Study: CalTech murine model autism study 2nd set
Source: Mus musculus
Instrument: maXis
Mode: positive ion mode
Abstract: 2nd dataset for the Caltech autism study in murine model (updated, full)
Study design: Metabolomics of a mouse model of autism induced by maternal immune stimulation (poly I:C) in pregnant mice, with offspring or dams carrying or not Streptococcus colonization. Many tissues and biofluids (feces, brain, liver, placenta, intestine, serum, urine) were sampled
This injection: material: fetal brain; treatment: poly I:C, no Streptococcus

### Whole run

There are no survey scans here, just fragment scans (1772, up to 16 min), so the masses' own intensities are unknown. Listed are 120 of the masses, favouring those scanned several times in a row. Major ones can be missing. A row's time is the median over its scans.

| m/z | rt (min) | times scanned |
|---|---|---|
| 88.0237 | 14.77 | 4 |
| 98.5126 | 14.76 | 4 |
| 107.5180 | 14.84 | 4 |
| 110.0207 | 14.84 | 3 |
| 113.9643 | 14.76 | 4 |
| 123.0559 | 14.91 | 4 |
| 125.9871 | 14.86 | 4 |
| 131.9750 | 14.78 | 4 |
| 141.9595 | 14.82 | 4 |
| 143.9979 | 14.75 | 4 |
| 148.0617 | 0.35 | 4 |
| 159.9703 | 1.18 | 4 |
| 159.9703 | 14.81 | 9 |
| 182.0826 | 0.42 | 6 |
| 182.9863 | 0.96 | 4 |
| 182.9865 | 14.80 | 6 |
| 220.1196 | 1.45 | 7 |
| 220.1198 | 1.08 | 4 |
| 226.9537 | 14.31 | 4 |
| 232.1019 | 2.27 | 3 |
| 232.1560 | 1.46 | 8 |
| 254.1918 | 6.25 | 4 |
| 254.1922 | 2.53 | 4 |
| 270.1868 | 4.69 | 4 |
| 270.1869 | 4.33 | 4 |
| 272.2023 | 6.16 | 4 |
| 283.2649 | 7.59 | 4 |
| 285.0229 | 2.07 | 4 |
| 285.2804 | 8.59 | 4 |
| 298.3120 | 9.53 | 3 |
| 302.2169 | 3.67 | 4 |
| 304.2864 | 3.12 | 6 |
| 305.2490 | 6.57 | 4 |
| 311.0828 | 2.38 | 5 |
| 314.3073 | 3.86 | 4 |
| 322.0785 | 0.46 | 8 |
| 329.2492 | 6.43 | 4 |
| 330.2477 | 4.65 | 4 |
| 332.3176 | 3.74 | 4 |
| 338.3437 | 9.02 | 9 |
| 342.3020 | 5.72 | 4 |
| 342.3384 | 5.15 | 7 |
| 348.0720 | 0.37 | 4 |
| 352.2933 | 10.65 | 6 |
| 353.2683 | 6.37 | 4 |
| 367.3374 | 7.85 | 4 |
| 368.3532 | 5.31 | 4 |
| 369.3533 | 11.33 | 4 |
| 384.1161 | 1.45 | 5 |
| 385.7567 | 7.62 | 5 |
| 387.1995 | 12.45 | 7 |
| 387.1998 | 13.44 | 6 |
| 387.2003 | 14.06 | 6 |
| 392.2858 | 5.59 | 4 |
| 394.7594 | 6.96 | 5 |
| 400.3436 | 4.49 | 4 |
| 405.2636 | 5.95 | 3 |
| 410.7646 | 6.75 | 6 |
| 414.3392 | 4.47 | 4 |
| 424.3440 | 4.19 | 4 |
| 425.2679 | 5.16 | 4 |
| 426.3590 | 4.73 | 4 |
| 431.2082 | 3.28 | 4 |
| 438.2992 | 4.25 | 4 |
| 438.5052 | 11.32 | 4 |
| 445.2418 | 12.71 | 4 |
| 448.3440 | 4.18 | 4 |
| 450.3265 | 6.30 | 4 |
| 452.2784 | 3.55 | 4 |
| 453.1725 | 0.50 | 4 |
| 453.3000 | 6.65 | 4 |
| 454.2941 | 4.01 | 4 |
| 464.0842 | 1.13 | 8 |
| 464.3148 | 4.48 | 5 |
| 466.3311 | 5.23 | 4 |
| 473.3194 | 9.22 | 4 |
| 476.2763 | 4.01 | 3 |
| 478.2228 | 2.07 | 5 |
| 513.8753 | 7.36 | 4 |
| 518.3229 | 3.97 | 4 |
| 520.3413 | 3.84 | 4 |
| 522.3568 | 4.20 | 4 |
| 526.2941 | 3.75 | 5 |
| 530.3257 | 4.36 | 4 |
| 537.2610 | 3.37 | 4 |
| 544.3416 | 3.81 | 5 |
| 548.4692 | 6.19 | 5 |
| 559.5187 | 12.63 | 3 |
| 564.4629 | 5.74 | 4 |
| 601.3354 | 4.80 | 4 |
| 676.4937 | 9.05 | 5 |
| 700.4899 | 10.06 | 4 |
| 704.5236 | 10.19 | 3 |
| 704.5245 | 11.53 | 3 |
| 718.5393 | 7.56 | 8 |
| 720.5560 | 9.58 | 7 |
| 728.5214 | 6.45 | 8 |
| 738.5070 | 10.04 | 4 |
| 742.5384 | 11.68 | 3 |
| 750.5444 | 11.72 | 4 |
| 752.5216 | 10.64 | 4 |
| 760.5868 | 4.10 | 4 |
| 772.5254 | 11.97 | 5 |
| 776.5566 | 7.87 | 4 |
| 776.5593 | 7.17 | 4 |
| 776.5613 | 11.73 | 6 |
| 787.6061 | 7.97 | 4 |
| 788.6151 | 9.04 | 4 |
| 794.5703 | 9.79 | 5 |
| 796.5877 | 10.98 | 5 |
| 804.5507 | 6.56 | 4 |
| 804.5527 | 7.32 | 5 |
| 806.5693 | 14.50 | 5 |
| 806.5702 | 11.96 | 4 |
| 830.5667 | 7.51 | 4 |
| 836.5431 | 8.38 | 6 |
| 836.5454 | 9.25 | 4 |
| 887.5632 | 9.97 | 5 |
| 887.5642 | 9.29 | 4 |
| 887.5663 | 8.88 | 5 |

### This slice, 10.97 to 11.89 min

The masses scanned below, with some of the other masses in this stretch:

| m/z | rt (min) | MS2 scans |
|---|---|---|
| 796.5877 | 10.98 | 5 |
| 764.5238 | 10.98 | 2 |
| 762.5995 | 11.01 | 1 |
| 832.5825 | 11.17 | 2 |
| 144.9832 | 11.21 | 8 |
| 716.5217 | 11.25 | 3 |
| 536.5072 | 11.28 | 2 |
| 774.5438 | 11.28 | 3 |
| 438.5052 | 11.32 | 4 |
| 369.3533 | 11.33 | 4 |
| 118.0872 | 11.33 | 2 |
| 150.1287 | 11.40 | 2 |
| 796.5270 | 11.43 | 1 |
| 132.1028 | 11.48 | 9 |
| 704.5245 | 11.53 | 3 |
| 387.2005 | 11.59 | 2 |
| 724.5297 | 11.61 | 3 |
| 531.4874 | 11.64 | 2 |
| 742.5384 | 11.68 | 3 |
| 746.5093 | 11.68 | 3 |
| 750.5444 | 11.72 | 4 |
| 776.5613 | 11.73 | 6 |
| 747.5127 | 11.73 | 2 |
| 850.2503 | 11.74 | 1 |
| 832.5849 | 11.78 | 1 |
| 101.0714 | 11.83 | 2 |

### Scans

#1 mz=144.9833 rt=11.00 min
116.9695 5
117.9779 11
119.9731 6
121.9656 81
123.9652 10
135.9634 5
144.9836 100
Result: Likely inorganic or metal-containing ion.

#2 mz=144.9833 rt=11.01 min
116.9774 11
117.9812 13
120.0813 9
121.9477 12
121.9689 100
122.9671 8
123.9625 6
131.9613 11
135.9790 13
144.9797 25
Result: Best ion formula, uncertain: C2H7ClO3P+. A better scan would help confirm this. Some main peaks are unassigned, so the spectrum may be mixed.

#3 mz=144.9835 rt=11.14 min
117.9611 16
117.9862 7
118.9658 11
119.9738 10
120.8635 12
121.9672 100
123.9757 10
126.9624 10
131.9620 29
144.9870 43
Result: Likely inorganic or metal-containing ion.

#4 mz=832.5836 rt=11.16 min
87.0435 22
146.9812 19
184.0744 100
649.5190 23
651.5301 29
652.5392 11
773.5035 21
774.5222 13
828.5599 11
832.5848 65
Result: Ion C48H83NO8P+, likely [M+H]+ of C48H82NO8P; structure open. Likely class: Glycerophospholipids.
Peaks:
832.5848: C48H83NO8P+ precursor
184.0744: C5H15NO4P+
87.0435: C4H7O2+

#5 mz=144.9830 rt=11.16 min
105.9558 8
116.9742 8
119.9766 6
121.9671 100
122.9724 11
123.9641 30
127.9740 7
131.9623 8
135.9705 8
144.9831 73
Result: Likely inorganic or metal-containing ion.

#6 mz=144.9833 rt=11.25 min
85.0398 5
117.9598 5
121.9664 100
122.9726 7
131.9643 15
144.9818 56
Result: Likely inorganic or metal-containing ion. A better scan would help confirm this.

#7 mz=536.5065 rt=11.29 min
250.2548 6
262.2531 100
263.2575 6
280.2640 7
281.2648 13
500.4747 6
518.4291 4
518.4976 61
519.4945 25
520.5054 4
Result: Ion C34H66NO3+, likely [M+H]+ of C34H65NO3; structure open. A better scan would help confirm this.
Peaks:
518.4976: C34H64NO2+
280.2640: C18H34NO+
262.2531: C18H32N+
250.2548: C17H32N+

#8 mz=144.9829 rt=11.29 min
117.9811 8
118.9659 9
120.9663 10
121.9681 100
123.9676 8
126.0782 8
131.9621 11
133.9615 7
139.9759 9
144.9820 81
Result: Likely inorganic or metal-containing ion.

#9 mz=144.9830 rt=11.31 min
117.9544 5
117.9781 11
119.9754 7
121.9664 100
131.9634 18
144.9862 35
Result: Likely inorganic or metal-containing ion. A better scan would help confirm this.

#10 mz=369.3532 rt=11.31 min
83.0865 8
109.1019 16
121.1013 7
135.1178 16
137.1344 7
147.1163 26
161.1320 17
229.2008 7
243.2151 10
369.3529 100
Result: Best ion formula, uncertain: C27H45+.
Peaks:
369.3529: C27H45+ precursor
243.2151: C18H27+
161.1320: C12H17+
147.1163: C11H15+
137.1344: C10H17+
135.1178: C10H15+
121.1013: C9H13+
109.1019: C8H13+
83.0865: C6H11+

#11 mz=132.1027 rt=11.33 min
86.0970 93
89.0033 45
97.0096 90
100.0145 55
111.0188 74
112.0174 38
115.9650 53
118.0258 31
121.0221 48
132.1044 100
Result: Tentatively Leucine, CC(C)CC(N)C(=O)O or a related isomer (C6H13NO2, [M+H]+). Some main peaks are unassigned, so the spectrum may be mixed.

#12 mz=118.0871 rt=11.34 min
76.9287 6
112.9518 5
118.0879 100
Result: Best ion formula, uncertain: C5H12NO2+.

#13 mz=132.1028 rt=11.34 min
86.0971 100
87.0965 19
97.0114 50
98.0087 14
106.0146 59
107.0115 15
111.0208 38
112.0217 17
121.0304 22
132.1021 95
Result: Ion C6H14NO2+, likely [M+H]+ of C6H13NO2; structure open. Some main peaks are unassigned, so the spectrum may be mixed.

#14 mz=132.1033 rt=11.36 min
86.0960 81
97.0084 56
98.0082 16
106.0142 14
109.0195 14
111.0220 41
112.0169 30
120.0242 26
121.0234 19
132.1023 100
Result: Tentatively Leucine, CC(C)CC(N)C(=O)O or a related isomer (C6H13NO2, [M+H]+). Some main peaks are unassigned, so the spectrum may be mixed.

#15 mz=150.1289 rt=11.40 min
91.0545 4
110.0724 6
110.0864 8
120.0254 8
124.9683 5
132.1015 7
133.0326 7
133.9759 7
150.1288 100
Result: Best ion formula, uncertain: C10H16N+. A better scan would help confirm this.

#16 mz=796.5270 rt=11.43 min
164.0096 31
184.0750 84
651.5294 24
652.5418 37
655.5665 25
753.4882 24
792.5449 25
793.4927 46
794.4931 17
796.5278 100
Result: No confident formula. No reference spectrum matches.

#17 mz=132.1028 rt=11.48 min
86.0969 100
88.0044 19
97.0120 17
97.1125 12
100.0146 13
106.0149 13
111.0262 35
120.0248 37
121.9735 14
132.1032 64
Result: Tentatively Leucine, CC(C)CC(N)C(=O)O or a related isomer (C6H13NO2, [M+H]+).

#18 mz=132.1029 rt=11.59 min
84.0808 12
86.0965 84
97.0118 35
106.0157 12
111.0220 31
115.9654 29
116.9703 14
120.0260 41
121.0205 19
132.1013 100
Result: Tentatively Leucine, CC(C)CC(N)C(=O)O or a related isomer (C6H13NO2, [M+H]+).

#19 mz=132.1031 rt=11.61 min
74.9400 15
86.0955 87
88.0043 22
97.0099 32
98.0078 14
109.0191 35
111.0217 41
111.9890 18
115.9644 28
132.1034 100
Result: Tentatively Leucine, CC(C)CC(N)C(=O)O or a related isomer (C6H13NO2, [M+H]+). Some main peaks are unassigned, so the spectrum may be mixed.

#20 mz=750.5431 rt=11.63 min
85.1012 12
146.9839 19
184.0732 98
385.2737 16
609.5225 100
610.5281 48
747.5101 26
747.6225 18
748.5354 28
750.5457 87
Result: Best ion formula, uncertain: C43H77NO7P+.
Peaks:
750.5457: C43H77NO7P+ precursor
184.0732: C5H15NO4P+
146.9839: C4H4O4P+
85.1012: C6H13+

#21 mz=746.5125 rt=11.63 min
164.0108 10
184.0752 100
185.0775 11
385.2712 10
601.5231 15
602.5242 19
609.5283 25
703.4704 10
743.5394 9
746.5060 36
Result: Best ion formula, uncertain: C41H74NNaO7P+. A better scan would help confirm this.
Peaks:
746.5060: C41H74NNaO7P+ precursor
703.4704: C39H69NaO7P+
609.5283: C39H70NaO3+

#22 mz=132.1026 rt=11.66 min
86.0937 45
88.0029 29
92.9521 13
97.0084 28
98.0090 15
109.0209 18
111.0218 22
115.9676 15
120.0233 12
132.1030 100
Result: Ion formula C6H14NO2+; adduct and structure open.

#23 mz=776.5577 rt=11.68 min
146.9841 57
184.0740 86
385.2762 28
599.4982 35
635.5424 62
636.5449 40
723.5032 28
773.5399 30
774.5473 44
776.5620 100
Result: Best ion formula, uncertain: C45H79NO7P+.
Peaks:
776.5620: C45H79NO7P+ precursor
184.0740: C5H15NO4P+
146.9841: C4H4O4P+

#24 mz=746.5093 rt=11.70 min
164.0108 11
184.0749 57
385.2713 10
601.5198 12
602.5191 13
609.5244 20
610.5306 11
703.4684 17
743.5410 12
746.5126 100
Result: Best ion formula, uncertain: C41H74NNaO7P+. Likely class: Glycerophospholipids. A better scan would help confirm this.
Peaks:
746.5126: C41H74NNaO7P+ precursor
703.4684: C39H69NaO7P+

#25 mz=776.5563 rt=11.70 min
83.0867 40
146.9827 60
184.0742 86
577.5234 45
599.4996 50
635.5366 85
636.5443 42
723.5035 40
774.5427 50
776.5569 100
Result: Best ion formula, uncertain: C45H79NO7P+. A better scan would help confirm this.
Peaks:
776.5569: C45H79NO7P+ precursor
577.5234: C37H69O4+
184.0742: C5H15NO4P+
83.0867: C6H11+

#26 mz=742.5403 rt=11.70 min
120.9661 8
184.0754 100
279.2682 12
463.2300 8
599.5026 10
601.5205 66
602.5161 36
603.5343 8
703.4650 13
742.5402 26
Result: Ion formula C41H77NO8P+; adduct and structure open.
Peaks:
742.5402: C41H77NO8P+ precursor
601.5205: C39H69O4+
279.2682: C19H35O+

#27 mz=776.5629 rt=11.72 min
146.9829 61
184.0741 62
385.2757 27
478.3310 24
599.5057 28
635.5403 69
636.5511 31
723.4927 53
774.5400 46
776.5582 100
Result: Best ion formula, uncertain: C45H79NO7P+.
Peaks:
776.5582: C45H79NO7P+ precursor
636.5511: C39H75NO3P+
478.3310: C24H49NO6P+
184.0741: C5H15NO4P+

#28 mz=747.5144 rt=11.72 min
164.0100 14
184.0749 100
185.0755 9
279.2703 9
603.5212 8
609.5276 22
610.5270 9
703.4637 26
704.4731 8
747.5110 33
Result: Best ion formula, uncertain: C41H74NNaO7P+. What was isolated is the M+1 isotope of that ion.

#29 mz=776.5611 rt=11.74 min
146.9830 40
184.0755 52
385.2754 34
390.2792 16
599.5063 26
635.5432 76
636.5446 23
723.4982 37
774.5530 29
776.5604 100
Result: Best ion formula, uncertain: C45H79NO7P+. Likely class: Glycerophospholipids.
Peaks:
776.5604: C45H79NO7P+ precursor
635.5432: C43H71O3+
599.5063: C39H67O4+

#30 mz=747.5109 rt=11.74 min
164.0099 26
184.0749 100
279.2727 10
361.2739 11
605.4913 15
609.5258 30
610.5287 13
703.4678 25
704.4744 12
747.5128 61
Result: No confident formula. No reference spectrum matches.

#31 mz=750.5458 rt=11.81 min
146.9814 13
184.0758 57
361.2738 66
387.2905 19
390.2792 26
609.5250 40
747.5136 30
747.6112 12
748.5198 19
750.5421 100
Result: Ion formula C43H77NO7P+; adduct and structure open.
Peaks:
750.5421: C43H77NO7P+ precursor
387.2905: C25H39O3+
361.2738: C23H37O3+

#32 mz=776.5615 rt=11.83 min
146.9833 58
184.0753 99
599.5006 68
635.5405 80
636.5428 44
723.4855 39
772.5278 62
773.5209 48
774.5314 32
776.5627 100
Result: Best ion formula, uncertain: C45H79NO7P+.
Peaks:
776.5627: C45H79NO7P+ precursor
146.9833: C4H4O4P+

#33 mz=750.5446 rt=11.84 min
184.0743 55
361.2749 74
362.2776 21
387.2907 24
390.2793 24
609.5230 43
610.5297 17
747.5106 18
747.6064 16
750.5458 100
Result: Ion formula C43H77NO7P+; adduct and structure open.
Peaks:
750.5458: C43H77NO7P+ precursor
387.2907: C25H39O3+
361.2749: C23H37O3+
184.0743: C5H15NO4P+

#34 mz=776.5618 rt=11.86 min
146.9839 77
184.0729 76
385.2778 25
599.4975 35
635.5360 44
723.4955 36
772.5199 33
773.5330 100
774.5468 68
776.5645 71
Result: Best ion formula, uncertain: C45H79NO7P+. A better scan would help confirm this.
Peaks:
776.5645: C45H79NO7P+ precursor
184.0729: C5H15NO4P+
146.9839: C4H4O4P+

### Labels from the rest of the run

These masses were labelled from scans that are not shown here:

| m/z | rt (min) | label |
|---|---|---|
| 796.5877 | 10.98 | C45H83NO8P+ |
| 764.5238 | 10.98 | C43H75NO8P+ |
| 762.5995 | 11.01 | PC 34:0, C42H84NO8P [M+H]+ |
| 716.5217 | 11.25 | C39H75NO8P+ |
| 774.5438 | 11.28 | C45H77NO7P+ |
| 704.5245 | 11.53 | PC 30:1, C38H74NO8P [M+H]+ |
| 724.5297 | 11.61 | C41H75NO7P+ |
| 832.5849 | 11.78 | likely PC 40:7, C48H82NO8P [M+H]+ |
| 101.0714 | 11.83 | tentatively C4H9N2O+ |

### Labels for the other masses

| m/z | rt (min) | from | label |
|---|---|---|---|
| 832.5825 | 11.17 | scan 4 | probably C48H82NO8P [M+H]+ |
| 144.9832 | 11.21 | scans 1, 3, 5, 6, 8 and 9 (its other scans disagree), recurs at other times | probably an inorganic or metal-containing ion (perhaps background, or a peak's tail) |
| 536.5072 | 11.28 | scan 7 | probably C34H65NO3 [M+H]+ |
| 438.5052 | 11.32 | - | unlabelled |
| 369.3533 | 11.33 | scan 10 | tentatively C27H45+ |
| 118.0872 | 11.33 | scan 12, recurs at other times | tentatively C5H12NO2+ (perhaps background, or a peak's tail) |
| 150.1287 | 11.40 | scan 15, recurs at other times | tentatively C10H16N+ (perhaps background, or a peak's tail) |
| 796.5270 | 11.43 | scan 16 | unlabelled |
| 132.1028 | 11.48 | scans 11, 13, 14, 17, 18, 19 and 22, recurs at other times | tentatively Leucine or an isomer, C6H13NO2 [M+H]+ (the spectrum may be mixed) (perhaps background, or a peak's tail) |
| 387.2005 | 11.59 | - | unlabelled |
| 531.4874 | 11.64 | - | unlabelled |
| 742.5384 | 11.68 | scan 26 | C41H77NO8P+ |
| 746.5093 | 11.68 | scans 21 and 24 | tentatively C41H74NNaO7P+ |
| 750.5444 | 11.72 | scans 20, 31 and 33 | tentatively C43H77NO7P+ |
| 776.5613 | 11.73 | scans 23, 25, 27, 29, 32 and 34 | tentatively C45H79NO7P+ |
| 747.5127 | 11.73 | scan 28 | perhaps an isotope peak of C41H74NNaO7P+ |
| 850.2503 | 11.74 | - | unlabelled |